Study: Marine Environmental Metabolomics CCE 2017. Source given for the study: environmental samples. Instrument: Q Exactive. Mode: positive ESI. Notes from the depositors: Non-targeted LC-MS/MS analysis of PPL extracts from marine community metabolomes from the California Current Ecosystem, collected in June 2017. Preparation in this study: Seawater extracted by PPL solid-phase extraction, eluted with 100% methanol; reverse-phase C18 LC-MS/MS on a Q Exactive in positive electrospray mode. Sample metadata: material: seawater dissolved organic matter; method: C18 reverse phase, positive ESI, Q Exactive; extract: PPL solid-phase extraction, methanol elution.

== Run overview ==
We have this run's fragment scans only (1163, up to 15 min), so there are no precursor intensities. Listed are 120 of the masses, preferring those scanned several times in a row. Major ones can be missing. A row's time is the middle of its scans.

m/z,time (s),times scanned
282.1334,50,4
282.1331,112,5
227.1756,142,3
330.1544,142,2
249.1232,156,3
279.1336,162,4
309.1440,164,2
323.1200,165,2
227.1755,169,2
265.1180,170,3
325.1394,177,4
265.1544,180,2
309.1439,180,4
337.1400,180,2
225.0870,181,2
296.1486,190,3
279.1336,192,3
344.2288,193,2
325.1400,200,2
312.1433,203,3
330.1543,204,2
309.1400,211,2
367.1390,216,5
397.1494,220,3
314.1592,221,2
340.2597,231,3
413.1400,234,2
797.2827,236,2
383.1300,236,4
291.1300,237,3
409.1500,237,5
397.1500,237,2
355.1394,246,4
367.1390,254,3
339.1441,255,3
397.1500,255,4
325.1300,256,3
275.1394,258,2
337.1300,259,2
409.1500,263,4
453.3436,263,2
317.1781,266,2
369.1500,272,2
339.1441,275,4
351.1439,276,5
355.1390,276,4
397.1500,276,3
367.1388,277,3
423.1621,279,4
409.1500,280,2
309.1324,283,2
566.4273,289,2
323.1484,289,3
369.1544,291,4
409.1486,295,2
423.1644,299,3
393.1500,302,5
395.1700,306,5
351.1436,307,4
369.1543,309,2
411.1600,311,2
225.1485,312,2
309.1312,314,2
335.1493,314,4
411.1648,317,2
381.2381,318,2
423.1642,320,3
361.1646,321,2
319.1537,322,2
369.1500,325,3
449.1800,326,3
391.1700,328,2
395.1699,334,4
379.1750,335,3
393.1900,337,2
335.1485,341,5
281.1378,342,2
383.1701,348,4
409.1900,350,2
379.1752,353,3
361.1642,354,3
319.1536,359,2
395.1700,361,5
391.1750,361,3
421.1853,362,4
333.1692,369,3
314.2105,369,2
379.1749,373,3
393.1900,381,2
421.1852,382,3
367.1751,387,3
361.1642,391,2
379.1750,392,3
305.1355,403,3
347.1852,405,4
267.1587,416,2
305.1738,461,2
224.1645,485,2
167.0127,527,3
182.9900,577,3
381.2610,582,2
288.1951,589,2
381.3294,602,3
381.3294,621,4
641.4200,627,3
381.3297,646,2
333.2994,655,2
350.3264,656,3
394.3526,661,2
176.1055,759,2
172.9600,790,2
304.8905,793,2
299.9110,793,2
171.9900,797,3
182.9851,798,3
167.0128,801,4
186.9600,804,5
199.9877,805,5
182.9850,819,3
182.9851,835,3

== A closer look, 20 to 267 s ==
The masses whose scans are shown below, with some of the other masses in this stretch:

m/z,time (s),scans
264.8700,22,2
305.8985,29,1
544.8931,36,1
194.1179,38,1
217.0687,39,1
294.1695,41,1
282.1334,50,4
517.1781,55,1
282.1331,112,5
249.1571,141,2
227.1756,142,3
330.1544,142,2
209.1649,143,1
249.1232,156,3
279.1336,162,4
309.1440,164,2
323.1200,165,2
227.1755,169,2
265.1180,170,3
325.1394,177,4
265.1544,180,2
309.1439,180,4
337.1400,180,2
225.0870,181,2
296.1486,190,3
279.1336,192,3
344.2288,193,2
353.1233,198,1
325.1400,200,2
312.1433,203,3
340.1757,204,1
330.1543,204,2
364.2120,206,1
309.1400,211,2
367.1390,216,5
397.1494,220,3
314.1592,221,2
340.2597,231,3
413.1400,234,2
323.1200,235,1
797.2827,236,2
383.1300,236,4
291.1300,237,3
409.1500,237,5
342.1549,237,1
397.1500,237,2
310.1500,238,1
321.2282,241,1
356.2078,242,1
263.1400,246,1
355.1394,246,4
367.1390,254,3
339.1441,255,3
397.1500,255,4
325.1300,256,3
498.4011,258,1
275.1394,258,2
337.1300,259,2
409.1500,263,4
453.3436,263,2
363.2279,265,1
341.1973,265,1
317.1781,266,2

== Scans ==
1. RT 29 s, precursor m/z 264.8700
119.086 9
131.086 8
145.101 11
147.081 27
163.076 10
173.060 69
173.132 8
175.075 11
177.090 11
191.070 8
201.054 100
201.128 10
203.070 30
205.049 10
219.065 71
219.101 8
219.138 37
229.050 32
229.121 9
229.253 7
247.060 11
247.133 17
Unassigned.

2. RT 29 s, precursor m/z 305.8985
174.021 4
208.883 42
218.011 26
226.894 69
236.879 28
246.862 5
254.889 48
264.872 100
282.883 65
Reads as inorganic or metal-containing ion.

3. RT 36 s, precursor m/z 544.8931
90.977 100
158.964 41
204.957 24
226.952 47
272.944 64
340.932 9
Reads as inorganic or metal-containing ion.

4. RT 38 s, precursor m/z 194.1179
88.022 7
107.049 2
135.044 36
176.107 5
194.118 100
C11H16NO2+; most likely C11H15NO2 as [M+H]+. No structure assigned.
Ranked candidates for C11H15NO2 [M+H]+:
2-phenyl-2-(propylamino)acetic acid, CCCNC(C(=O)O)c1ccccc1 (0.13)
2-phenyl-2-(trimethylazaniumyl)acetate, C[N+](C)(C)C(C(=O)[O-])c1ccccc1 (0.07)
other (0.80)
Peak formulas, by exact mass:
194.118 precursor
176.107 C11H14NO+ loss of H2O
135.044 C8H7O2+ loss of C3H9N
107.049 C7H7O+ loss of C4H9NO

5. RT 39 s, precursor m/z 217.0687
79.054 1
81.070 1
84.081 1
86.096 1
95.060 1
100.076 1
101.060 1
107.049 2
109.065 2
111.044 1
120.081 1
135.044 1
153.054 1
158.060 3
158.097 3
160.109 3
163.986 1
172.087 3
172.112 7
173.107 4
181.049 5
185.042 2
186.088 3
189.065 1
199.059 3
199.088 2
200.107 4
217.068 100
Reads as inorganic or metal-containing ion. A better scan would help confirm this.

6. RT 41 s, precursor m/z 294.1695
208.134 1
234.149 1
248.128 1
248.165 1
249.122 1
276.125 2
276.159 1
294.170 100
The ion is C16H24NO4+. A better scan would help confirm this.
Peak formulas, by exact mass:
294.170 precursor
276.159 C16H22NO3+ loss of H2O
248.165 C15H22NO2+ loss of CH2O2
248.128 C14H18NO3+ loss of C2H6O
234.149 C14H20NO2+ loss of C2H4O2
208.134 C12H18NO2+ loss of C4H6O2

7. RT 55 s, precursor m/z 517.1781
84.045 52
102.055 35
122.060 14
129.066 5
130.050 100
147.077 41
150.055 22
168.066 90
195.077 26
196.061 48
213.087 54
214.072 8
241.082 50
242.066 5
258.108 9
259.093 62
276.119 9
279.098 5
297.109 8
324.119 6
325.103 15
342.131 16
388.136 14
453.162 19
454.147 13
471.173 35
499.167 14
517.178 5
Ion formula probably C20H29N4O12+.
Peak formulas, by exact mass:
517.178 precursor
499.167 C20H27N4O11+ loss of H2O
471.173 C19H27N4O10+ loss of CH2O2
454.147 C19H24N3O10+ loss of CH5NO2
453.162 C19H25N4O9+ loss of CH2O2 + H2O
388.136 C15H22N3O9+
325.103 C14H17N2O7+
324.119 C14H18N3O6+
297.109 C13H17N2O6+
279.098 C13H15N2O5+
276.119 C10H18N3O6+
259.093 C10H15N2O6+
258.108 C10H16N3O5+
242.066 C10H12NO6+
241.082 C10H13N2O5+
214.072 C9H12NO5+
213.087 C9H13N2O4+
196.061 C9H10NO4+
195.077 C9H11N2O3+
168.066 C8H10NO3+
150.055 C8H8NO2+
147.077 C5H11N2O3+
130.050 C5H8NO3+
129.066 C5H9N2O2+
122.060 C7H8NO+
102.055 C4H8NO2+
84.045 C4H6NO+

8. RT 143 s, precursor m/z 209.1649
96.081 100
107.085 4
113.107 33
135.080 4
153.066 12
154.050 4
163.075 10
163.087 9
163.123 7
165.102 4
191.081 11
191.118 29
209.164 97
Ion formula probably C12H21N2O+.
Peak formulas, by exact mass:
209.164 precursor
165.102 C9H13N2O+ loss of C3H8
163.123 C10H15N2+ loss of C2H6O
135.080 C9H11O+ loss of C3H10N2
113.107 C6H13N2+ loss of C6H8O
107.085 C8H11+
96.081 C6H10N+

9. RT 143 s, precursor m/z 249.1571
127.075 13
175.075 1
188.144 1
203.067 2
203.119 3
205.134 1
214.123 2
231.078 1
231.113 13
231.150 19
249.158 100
The ion is C12H22N2NaO2+. This ion alone may not settle the call.

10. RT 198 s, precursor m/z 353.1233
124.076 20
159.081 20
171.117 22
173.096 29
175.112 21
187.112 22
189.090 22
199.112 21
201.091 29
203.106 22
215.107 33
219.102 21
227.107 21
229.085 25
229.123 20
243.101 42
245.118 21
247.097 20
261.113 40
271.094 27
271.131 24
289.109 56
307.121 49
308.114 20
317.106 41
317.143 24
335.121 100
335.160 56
Ion formula probably C17H21O8+.
Peak formulas, by exact mass:
261.113 C15H17O4+ loss of C2H4O4
247.097 C14H15O4+
245.118 C15H17O3+
243.101 C15H15O3+
229.123 C15H17O2+
229.085 C14H13O3+
227.107 C15H15O2+
219.102 C13H15O3+
215.107 C14H15O2+
201.091 C13H13O2+
199.112 C14H15O+
187.112 C13H15O+
175.112 C12H15O+
173.096 C12H13O+
171.117 C13H15+
159.081 C11H11O+

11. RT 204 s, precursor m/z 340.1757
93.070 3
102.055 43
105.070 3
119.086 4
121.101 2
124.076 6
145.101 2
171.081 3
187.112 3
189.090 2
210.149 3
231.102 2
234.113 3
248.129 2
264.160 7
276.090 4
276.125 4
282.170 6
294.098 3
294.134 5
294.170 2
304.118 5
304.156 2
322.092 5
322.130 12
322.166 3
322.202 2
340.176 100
Ion formula probably C17H26NO6+. A better scan would help confirm this.
Peak formulas, by exact mass:
340.176 precursor
294.170 C16H24NO4+ loss of CH2O2
294.134 C15H20NO5+ loss of C2H6O
282.170 C15H24NO4+ loss of C2H2O2
264.160 C15H22NO3+ loss of C2H4O3
248.129 C14H18NO3+ loss of C3H8O3
234.113 C13H16NO3+
231.102 C14H15O3+
210.149 C12H20NO2+
189.090 C12H13O2+
187.112 C13H15O+
171.081 C12H11O+
124.076 C7H10NO+
121.101 C9H13+
119.086 C9H11+
105.070 C8H9+
102.055 C4H8NO2+
93.070 C7H9+

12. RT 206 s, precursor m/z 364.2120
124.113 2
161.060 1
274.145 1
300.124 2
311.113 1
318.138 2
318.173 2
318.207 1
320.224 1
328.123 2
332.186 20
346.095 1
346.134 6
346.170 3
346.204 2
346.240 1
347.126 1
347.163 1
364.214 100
Ion formula probably C20H30NO5+.
Peak formulas, by exact mass:
364.214 precursor
332.186 C19H26NO4+ loss of CH4O
318.207 C19H28NO3+ loss of CH2O2
161.060 C10H9O2+
124.113 C8H14N+

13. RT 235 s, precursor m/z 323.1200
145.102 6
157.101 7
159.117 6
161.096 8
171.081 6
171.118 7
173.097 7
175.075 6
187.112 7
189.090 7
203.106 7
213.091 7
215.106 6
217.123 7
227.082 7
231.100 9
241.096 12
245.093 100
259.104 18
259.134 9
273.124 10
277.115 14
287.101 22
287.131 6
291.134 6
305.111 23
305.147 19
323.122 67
Reads as calcium adduct ion (CaC15H24N2OCl+).

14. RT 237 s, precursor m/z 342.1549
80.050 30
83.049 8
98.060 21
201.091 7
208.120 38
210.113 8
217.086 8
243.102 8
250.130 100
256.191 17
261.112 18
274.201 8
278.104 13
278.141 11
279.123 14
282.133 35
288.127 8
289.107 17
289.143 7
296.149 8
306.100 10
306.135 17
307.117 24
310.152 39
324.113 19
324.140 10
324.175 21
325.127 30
The ion is C16H24NO7+.

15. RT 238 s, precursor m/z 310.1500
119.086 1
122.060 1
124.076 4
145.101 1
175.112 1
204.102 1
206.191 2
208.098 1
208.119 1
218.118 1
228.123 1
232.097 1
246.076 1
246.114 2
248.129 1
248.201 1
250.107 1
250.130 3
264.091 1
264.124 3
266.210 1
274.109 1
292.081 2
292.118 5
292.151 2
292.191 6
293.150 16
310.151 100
Reads as calcium adduct ion (CaC15H28NOS+).

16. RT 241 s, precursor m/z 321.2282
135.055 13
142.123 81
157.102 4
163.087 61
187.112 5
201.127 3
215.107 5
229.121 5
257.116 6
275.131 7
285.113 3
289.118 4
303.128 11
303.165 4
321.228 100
Tentative formulas, best first: C17H29N4O2+, score 0.67. The first would be C17H28N4O2 as [M+H]+. If C17H29N4O2+: peaks explained: 201.127 C14H17O+, 187.112 C13H15O+, 163.087 C9H11N2O+, 157.102 C12H13+, 142.123 C8H16NO+, 135.055 C7H7N2O+.

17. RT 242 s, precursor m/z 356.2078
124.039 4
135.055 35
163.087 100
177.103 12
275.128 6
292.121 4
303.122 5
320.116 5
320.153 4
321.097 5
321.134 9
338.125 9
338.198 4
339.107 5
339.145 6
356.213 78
Unassigned.

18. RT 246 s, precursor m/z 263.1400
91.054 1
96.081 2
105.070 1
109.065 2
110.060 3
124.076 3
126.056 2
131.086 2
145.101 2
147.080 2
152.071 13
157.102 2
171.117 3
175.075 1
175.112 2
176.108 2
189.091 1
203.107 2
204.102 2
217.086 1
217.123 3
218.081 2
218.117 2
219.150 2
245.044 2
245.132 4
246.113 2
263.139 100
Ion formula probably C14H19N2O3+. A better scan would help confirm this.
Peak formulas, by exact mass:
263.139 precursor
246.113 C14H16NO3+ loss of NH3
218.117 C13H16NO2+ loss of CH3NO
218.081 C12H12NO3+ loss of C2H7N
217.086 C13H13O3+ loss of CH6N2
204.102 C12H14NO2+ loss of C2H5NO
203.107 C13H15O2+ loss of CH4N2O
189.091 C12H13O2+ loss of C2H6N2O
176.108 C11H14NO+ loss of C3H5NO2
175.112 C12H15O+ loss of C2H4N2O2
175.075 C11H11O2+ loss of C3H8N2O
171.117 C13H15+ loss of CH4N2O3
157.102 C12H13+
152.071 C8H10NO2+
147.080 C10H11O+
131.086 C10H11+
126.056 C6H8NO2+
124.076 C7H10NO+
110.060 C6H8NO+
109.065 C7H9O+
105.070 C8H9+
96.081 C6H10N+
91.054 C7H7+

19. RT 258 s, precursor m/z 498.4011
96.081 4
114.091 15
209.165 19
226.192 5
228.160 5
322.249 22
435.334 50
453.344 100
Mass differences fit C2H7N to 453.344. Low-mass fragments fit 114.091 C6H12NO+.

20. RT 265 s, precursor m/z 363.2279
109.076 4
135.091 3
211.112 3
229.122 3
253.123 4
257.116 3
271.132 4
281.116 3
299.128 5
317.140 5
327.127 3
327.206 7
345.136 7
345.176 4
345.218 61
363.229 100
Tentative formulas, best first: C20H31N2O4+, score 0.90. The first would be C20H30N2O4 as [M+H]+. If C20H31N2O4+: assigned product ions: 345.218 C20H29N2O3+, 327.206 C20H27N2O2+, 271.132 C17H19O3+, 253.123 C17H17O2+, 229.122 C15H17O2+, 135.091 C8H11N2+, 109.076 C6H9N2+. Mass differences fit H2O to 345.218, 2 H2O to 327.206.

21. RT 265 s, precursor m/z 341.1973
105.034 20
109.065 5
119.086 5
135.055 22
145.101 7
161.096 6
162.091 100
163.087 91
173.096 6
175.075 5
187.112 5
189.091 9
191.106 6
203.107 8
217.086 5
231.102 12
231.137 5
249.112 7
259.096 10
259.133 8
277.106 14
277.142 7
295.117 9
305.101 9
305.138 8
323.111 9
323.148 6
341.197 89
Tentative formulas, best first: C19H25N4O2+, score 0.21. Low-mass fragments fit 119.086 C9H11+, 109.065 C7H9O+.

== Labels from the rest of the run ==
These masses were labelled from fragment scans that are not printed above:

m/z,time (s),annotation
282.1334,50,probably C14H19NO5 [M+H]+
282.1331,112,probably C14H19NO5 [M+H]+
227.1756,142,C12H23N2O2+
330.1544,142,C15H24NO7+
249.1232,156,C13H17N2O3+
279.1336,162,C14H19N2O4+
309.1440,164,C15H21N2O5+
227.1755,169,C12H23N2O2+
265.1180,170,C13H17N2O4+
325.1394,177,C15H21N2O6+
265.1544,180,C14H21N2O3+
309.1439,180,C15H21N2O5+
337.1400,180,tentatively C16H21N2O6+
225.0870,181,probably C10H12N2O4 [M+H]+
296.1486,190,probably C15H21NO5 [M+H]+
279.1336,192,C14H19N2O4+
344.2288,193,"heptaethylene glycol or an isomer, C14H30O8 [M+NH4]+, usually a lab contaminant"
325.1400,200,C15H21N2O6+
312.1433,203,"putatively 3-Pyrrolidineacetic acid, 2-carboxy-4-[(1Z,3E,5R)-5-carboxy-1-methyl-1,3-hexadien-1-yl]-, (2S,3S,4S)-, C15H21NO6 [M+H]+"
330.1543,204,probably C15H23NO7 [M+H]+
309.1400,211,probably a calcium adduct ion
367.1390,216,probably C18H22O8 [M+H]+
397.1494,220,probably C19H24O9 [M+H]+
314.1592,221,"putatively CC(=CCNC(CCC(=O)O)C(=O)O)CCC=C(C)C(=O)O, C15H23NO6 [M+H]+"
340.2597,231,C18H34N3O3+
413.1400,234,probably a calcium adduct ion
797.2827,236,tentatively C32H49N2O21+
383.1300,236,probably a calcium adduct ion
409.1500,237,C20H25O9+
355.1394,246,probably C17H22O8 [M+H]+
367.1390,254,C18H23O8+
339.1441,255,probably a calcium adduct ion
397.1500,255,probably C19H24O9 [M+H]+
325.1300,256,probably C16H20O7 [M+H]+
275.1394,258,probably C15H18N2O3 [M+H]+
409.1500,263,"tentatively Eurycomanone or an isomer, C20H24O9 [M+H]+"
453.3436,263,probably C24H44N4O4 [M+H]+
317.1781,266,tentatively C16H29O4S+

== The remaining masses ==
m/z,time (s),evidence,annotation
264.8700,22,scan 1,not assigned
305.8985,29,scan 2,probably an inorganic or metal-containing ion
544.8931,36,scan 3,probably an inorganic or metal-containing ion
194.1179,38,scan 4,probably C11H15NO2 [M+H]+
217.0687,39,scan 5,probably an inorganic or metal-containing ion
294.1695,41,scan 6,probably C16H24NO4+
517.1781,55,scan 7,tentatively C20H29N4O12+
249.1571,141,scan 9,probably C12H22N2NaO2+
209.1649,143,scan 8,tentatively C12H21N2O+
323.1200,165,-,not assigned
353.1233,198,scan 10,tentatively C17H21O8+
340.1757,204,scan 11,tentatively C17H26NO6+
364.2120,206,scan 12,tentatively C20H30NO5+
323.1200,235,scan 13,probably a calcium adduct ion
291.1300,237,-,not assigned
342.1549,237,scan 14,probably C16H24NO7+
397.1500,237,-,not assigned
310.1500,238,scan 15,probably a calcium adduct ion
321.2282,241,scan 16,not assigned
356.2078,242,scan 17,not assigned
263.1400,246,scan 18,tentatively C14H19N2O3+
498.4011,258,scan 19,not assigned
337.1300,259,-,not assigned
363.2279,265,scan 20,not assigned
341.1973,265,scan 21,not assigned